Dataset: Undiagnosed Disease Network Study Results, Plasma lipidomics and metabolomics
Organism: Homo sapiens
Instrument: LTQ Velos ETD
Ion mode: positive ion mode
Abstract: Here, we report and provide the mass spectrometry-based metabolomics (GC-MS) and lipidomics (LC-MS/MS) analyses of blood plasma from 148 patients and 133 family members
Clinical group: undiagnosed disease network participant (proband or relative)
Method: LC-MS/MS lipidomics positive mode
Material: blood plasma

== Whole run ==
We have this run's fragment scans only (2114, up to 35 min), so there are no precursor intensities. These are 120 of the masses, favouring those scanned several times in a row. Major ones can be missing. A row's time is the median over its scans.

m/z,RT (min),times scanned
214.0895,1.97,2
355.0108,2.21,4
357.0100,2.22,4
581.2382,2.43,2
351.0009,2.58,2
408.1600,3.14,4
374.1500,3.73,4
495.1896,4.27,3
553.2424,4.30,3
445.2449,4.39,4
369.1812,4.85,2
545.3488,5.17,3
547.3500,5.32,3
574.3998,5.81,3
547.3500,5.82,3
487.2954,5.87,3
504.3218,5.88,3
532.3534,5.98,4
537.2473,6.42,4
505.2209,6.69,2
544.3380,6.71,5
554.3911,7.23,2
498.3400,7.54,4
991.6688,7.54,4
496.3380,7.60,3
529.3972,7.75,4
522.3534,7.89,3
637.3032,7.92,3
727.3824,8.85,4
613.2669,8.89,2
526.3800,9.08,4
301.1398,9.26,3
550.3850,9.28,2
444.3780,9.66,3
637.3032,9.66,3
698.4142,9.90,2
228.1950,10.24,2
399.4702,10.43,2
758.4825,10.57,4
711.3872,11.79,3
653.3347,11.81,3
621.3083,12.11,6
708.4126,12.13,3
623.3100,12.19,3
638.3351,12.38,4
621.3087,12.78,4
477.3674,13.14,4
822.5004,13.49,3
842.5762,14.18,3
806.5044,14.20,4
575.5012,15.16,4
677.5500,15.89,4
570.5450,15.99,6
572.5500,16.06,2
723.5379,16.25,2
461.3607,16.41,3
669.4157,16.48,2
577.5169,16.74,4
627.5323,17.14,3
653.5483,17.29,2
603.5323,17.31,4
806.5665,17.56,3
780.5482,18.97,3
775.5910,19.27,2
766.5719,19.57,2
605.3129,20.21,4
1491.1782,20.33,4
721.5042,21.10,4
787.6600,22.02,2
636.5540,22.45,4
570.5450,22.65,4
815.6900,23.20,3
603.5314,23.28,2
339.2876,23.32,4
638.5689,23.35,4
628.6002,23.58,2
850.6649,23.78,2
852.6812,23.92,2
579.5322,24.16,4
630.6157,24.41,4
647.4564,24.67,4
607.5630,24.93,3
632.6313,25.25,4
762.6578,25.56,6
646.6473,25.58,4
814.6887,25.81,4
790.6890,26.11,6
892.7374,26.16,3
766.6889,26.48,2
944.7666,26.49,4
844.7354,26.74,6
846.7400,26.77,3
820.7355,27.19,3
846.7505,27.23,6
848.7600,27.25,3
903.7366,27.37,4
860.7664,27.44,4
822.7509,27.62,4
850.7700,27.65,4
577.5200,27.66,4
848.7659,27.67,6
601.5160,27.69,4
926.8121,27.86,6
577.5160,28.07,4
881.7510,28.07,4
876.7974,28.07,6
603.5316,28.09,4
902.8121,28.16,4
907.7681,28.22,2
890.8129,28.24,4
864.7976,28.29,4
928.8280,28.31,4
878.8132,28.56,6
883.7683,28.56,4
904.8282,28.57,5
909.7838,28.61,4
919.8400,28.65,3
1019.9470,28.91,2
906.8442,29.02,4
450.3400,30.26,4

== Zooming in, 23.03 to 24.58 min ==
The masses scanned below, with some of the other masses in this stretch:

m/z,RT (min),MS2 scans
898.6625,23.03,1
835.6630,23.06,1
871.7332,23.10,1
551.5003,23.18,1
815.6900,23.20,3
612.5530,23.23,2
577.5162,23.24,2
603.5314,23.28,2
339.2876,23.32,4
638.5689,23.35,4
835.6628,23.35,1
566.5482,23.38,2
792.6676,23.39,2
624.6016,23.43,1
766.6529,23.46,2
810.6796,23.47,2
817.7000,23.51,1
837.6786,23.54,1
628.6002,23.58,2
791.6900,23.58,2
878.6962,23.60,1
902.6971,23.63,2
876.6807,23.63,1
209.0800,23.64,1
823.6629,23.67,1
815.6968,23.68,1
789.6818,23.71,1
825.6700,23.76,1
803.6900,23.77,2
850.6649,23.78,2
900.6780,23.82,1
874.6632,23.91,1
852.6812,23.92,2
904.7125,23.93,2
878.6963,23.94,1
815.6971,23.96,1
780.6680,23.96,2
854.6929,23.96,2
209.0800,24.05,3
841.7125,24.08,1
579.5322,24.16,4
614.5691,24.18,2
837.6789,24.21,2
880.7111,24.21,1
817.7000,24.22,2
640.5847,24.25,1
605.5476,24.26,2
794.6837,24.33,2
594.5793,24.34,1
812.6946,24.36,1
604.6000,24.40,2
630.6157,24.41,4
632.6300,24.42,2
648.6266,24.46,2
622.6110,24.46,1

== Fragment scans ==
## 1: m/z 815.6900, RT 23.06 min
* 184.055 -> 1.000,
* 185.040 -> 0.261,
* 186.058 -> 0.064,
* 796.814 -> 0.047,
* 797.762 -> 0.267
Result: Tentative composition C47H94N2O6P+. What was isolated is the M+2 isotope of that ion.

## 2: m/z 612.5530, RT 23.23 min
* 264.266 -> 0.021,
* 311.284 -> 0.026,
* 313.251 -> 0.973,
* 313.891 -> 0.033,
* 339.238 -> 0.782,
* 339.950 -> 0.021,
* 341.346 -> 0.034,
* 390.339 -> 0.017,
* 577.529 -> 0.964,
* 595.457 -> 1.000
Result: Tentative composition C37H74NO5+. Some main peaks are unassigned, so the spectrum may be mixed.

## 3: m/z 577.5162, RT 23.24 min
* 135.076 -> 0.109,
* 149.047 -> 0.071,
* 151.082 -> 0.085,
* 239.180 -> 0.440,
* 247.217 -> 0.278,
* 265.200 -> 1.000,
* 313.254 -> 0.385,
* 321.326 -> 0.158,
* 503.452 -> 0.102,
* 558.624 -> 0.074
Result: The ion is C37H69O4+. A better scan would help confirm this.

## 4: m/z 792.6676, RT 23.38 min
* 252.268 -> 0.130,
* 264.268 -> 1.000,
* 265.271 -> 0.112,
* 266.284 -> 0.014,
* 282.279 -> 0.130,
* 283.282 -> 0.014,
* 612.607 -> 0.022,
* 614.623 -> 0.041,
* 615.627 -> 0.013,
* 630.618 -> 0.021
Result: Likely the lipid HexCer 42:2;O2 (C48H91NO8, [M+H-H2O]+).
Peaks:
- 614.623: C42H80NO+
- 282.279: C18H36NO+
- 264.268: C18H34N+
- 252.268: C17H34N+

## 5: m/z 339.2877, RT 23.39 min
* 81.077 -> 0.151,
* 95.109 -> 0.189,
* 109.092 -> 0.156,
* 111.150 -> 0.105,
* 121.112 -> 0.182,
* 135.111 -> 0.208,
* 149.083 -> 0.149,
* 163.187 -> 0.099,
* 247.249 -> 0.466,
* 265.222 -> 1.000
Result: The ion is C21H39O3+. A better scan would help confirm this. Some main peaks are unassigned, so the spectrum may be mixed.

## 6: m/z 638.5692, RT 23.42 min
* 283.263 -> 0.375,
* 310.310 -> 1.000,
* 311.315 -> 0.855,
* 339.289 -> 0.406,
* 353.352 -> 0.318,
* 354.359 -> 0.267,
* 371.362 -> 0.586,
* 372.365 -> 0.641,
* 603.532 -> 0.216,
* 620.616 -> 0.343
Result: Tentative composition C39H76NO5+.

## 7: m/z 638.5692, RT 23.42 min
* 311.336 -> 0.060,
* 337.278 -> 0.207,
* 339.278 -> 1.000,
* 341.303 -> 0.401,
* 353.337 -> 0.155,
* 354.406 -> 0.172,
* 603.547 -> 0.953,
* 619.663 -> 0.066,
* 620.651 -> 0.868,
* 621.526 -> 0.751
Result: Tentative composition C39H76NO5+. Some main peaks are unassigned, so the spectrum may be mixed.

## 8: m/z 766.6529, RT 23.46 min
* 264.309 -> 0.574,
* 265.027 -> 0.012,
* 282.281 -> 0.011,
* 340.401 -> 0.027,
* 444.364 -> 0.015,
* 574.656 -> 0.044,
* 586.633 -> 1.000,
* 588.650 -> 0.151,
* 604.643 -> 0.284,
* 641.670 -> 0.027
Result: The ion is C46H88NO7+. A better scan would help confirm this.

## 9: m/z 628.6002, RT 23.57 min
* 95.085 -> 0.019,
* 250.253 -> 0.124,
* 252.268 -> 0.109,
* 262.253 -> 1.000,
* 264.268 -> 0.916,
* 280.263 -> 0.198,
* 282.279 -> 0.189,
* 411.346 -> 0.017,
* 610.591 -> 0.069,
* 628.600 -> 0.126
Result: Fragments are those of a ceramide. Mass fits Cer 42:3;O2, C42H79NO3, as [M+H-H2O]+.
Peaks:
- 628.600: C42H78NO2+ precursor
- 610.591: C42H76NO+ (loss of H2O)
- 282.279: C18H36NO+
- 280.263: C18H34NO+
- 264.268: C18H34N+
- 262.253: C18H32N+
- 252.268: C17H34N+
- 250.253: C17H32N+

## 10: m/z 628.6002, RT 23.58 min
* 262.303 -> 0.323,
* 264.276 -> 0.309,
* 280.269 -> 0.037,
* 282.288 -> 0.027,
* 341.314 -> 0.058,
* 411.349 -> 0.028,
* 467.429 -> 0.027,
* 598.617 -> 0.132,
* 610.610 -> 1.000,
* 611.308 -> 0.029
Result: The ion is C42H78NO2+. A better scan would help confirm this. Some main peaks are unassigned, so the spectrum may be mixed.

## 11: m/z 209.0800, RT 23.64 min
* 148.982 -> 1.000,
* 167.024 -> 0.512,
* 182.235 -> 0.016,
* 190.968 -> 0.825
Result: Tentative composition C11H13O4+. Some main peaks are unassigned, so the spectrum may be mixed.

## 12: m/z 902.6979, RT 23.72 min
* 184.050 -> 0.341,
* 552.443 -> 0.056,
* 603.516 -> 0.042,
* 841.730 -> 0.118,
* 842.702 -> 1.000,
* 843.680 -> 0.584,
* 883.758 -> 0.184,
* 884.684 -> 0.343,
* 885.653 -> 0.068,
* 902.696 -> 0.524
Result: Tentative composition C54H97NO7P+. A better scan would help confirm this.

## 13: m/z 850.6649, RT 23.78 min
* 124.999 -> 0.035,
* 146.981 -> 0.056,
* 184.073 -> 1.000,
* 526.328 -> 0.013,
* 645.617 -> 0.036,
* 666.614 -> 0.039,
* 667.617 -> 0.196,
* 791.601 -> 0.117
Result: [M+H]+ of PC O-42:5, C50H92NO7P.
Peaks:
- 667.617: C49H79+
- 184.073: C5H15NO4P+

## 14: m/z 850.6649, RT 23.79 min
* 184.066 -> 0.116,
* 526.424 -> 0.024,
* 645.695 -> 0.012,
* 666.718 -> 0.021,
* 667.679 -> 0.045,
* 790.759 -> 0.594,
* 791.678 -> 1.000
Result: The ion is C50H93NO7P+. A better scan would help confirm this.

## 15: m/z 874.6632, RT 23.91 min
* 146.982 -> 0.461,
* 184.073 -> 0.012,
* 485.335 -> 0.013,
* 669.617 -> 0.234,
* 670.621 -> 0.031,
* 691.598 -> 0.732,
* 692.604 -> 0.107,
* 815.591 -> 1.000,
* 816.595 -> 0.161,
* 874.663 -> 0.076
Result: Likely the lipid PC O-42:4 (C50H94NO7P, [M+Na]+). This ion alone may not settle the call.
Peaks:
- 874.663: C50H94NNaO7P+ precursor
- 815.591: C47H85NaO7P+ (loss of C3H9N)
- 669.617: C45H81O3+
- 146.982: C2H5NaO4P+

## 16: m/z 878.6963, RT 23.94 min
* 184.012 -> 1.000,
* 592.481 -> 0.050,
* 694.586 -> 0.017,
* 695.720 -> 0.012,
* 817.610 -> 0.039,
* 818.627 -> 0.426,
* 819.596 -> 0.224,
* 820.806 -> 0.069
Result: Tentative composition C52H97NO7P+. A better scan would help confirm this.

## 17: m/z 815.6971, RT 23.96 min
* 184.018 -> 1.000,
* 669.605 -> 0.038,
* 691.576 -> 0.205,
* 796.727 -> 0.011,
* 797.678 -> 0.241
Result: Tentative composition C47H96N2O6P+.

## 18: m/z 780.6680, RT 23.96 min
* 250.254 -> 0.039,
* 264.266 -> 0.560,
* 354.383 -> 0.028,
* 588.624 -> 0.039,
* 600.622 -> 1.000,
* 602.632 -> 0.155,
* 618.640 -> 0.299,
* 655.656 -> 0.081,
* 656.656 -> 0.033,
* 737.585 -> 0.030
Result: The ion is C47H90NO7+.

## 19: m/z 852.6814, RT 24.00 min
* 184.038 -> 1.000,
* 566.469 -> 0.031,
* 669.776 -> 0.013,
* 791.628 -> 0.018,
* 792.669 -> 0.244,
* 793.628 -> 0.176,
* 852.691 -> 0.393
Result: Appears at about the same time as scan 15, and together they fit one molecule, C50H94NO7P, as [M+Na]+ there and [M+H]+ here. So this ion is probably C50H95NO7P+.

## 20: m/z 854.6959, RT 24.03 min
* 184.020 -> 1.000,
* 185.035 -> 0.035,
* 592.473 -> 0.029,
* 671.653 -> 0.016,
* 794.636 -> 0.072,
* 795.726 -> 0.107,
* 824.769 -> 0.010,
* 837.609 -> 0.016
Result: Tentative composition C50H97NO7P+. A better scan would help confirm this. Some main peaks are unassigned, so the spectrum may be mixed.

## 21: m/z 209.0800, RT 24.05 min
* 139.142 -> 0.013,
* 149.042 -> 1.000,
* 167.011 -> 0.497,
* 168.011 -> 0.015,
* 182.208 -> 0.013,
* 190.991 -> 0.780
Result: Reads as siloxane background ion.

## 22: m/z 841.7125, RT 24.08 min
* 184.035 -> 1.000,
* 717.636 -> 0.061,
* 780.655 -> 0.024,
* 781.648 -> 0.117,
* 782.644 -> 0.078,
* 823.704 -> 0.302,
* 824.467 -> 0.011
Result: Likely the lipid SM 44:2;O2 (C49H97N2O6P, [M+H]+). A better scan would help confirm this.
Peaks:
- 823.704: C49H96N2O5P+ (loss of H2O)
- 781.648: C47H90O6P+ (loss of C2H8N2)
- 184.035: C4H11NO5P+

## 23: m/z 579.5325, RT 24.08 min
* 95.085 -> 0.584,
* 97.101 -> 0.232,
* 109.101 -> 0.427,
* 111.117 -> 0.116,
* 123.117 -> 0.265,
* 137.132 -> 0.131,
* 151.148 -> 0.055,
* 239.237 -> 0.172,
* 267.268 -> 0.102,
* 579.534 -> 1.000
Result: Tentative composition C37H71O4+.
Peaks:
- 579.534: C37H71O4+ precursor
- 267.268: C18H35O+
- 239.237: C16H31O+
- 151.148: C11H19+
- 137.132: C10H17+
- 123.117: C9H15+
- 111.117: C8H15+
- 109.101: C8H13+
- 97.101: C7H13+
- 95.085: C7H11+

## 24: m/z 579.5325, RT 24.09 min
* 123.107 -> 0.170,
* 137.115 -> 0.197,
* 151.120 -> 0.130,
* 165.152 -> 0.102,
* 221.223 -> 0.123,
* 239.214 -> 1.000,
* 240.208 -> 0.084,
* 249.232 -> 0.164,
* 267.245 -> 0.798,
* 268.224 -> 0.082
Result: The ion is C37H71O4+. A better scan would help confirm this.

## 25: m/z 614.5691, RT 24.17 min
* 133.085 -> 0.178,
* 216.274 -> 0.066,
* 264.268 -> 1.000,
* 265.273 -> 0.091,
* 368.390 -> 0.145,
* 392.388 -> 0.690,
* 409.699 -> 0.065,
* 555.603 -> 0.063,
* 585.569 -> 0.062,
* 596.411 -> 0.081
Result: Tentative composition C37H76NO5+. A better scan would help confirm this.
Peaks:
- 264.268: C18H34N+

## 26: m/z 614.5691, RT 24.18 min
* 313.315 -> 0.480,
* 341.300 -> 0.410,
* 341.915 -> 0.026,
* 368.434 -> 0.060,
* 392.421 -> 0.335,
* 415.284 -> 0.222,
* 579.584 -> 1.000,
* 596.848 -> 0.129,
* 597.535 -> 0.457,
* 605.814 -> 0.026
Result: Tentative composition C37H76NO5+.

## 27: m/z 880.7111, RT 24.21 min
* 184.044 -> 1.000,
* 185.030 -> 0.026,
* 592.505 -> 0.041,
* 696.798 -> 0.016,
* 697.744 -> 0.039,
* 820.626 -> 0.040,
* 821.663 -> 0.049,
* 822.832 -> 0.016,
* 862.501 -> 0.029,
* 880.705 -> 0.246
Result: The ion is C52H99NO7P+. A better scan would help confirm this.

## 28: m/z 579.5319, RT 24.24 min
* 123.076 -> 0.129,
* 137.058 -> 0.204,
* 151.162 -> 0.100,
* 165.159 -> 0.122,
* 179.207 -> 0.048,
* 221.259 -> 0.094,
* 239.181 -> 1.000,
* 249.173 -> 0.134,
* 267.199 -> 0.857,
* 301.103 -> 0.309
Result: The ion is C37H71O4+. A better scan would help confirm this.

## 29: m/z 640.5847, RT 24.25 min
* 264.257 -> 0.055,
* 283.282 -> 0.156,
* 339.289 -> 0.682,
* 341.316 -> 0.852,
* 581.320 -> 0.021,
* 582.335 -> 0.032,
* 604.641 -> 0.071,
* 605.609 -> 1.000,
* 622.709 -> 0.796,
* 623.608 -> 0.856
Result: The ion is C39H78NO5+. Some main peaks are unassigned, so the spectrum may be mixed.

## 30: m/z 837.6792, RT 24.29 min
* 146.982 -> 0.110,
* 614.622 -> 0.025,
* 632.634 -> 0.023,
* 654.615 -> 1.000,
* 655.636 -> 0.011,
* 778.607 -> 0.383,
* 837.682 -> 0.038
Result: Likely the lipid SM 42:1;O2 (C47H95N2O6P, [M+Na]+).
Peaks:
- 837.682: C47H95N2NaO6P+ precursor
- 778.607: C44H86NNaO6P+ (loss of C3H9N)
- 146.982: C2H5NaO4P+

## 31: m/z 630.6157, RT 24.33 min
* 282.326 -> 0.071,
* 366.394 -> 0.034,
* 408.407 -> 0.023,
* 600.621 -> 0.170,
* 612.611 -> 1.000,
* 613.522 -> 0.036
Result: Tentative composition C42H80NO2+. A better scan would help confirm this.

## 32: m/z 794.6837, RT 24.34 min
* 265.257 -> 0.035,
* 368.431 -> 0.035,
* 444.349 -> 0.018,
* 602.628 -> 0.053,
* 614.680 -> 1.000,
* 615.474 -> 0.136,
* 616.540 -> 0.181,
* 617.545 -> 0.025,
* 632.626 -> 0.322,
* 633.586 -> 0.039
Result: The ion is C48H92NO7+. A better scan would help confirm this.

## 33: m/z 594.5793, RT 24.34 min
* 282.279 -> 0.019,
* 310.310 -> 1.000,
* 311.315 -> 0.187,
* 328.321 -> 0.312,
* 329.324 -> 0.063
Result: C38H76NO3+; most likely C38H75NO3 as [M+H]+. No structure assigned. Likely class: Fatty Acyls.
Candidates for C38H75NO3 [M+H]+, with the chance of each:
- 2-(octadecanoylamino)ethyl octadecanoate, CCCCCCCCCCCCCCCCCC(=O)NCCOC(=O)CCCCCCCCCCCCCCCCC, p=0.18
- N-(2-hydroxyethyl)-N-octadecanoyloctadecanamide, CCCCCCCCCCCCCCCCCC(=O)N(CCO)C(=O)CCCCCCCCCCCCCCCCC, p=0.03
- other, p=0.79
Peaks:
- 328.321: C20H42NO2+
- 310.310: C20H40NO+

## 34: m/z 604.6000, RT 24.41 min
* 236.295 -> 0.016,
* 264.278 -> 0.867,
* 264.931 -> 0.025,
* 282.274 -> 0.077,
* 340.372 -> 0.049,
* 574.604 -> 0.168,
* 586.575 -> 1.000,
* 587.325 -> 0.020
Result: Tentative composition C40H78NO2+. Some main peaks are unassigned, so the spectrum may be mixed.

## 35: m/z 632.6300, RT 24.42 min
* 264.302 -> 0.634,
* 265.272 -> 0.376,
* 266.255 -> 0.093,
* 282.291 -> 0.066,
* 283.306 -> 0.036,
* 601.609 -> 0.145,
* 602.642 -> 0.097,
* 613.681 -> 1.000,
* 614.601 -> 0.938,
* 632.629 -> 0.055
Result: The ion is C42H82NO2+. A better scan would help confirm this. Some main peaks are unassigned, so the spectrum may be mixed.

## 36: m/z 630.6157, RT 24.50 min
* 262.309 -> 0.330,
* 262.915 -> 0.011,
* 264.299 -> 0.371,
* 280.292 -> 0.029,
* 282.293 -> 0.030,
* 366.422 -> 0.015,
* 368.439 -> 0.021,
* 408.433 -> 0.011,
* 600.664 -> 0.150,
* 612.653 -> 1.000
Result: The ion is C42H80NO2+. A better scan would help confirm this. Some main peaks are unassigned, so the spectrum may be mixed.

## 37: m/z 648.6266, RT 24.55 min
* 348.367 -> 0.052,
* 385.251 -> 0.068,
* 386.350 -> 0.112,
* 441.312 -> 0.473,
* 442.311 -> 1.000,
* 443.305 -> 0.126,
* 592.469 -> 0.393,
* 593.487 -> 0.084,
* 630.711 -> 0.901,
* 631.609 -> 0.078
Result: The ion is C42H82NO3+. A better scan would help confirm this.

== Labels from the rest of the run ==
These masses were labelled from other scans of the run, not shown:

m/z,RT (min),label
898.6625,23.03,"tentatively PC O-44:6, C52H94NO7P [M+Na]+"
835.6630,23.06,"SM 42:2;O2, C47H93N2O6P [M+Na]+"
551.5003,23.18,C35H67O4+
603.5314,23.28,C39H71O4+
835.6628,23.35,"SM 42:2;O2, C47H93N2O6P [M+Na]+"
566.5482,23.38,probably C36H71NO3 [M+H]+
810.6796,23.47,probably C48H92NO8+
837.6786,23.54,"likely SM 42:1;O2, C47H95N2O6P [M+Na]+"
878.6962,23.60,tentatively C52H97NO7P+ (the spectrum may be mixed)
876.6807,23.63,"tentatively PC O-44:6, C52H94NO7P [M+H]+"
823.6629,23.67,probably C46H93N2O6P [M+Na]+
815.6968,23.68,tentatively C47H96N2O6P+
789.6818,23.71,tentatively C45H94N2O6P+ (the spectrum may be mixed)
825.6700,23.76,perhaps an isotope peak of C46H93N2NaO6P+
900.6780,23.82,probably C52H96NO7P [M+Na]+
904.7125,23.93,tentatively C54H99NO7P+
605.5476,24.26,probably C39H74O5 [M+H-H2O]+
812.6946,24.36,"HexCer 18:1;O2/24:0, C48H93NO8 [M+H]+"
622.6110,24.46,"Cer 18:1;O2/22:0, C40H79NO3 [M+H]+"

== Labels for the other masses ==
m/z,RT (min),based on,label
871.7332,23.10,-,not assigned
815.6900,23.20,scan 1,perhaps an isotope peak of C47H94N2O6P+
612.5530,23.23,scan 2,tentatively C37H74NO5+ (the spectrum may be mixed)
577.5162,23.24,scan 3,probably C37H69O4+
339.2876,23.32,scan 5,probably C21H39O3+ (the spectrum may be mixed)
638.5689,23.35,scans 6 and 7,tentatively C39H76NO5+
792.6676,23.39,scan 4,"likely HexCer 42:2;O2, C48H91NO8 [M+H-H2O]+"
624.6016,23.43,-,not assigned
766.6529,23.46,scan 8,probably C46H88NO7+
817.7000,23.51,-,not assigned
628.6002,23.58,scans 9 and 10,"Cer 42:3;O2, C42H79NO3 [M+H-H2O]+"
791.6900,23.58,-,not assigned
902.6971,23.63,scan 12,tentatively C54H97NO7P+
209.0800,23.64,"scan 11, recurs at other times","tentatively C11H13O4+ (the spectrum may be mixed) (perhaps background, or a peak's tail)"
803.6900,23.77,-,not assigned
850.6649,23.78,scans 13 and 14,"PC O-42:5, C50H92NO7P [M+H]+"
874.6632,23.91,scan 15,"likely PC O-42:4, C50H94NO7P [M+Na]+"
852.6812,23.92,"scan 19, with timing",probably [M+H]+ of the molecule that gives 874.6632 (likely PC O-42:4)
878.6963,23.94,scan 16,tentatively C52H97NO7P+
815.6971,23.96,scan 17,tentatively C47H96N2O6P+
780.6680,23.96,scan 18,probably C47H90NO7+
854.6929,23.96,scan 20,tentatively C50H97NO7P+ (the spectrum may be mixed)
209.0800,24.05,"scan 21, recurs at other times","probably a siloxane background ion (perhaps background, or a peak's tail)"
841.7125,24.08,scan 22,"likely SM 44:2;O2, C49H97N2O6P [M+H]+"
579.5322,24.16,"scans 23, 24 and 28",tentatively C37H71O4+
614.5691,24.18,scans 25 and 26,tentatively C37H76NO5+
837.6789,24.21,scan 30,"likely SM 42:1;O2, C47H95N2O6P [M+Na]+"
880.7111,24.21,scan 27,probably C52H99NO7P+
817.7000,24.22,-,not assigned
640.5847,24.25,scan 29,probably C39H78NO5+ (the spectrum may be mixed)
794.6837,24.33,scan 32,probably C48H92NO7+
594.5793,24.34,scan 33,probably C38H75NO3 [M+H]+
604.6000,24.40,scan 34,tentatively C40H78NO2+ (the spectrum may be mixed)
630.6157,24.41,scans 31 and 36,tentatively C42H80NO2+
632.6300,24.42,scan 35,probably C42H82NO2+ (the spectrum may be mixed)
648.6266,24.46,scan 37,probably C42H82NO3+

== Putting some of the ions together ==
- At 23.91 min, 2 masses probably come from one molecule, likely PC O-42:4 (C50H94NO7P): 874.6632 [M+Na]+ and 852.6812 [M+H]+.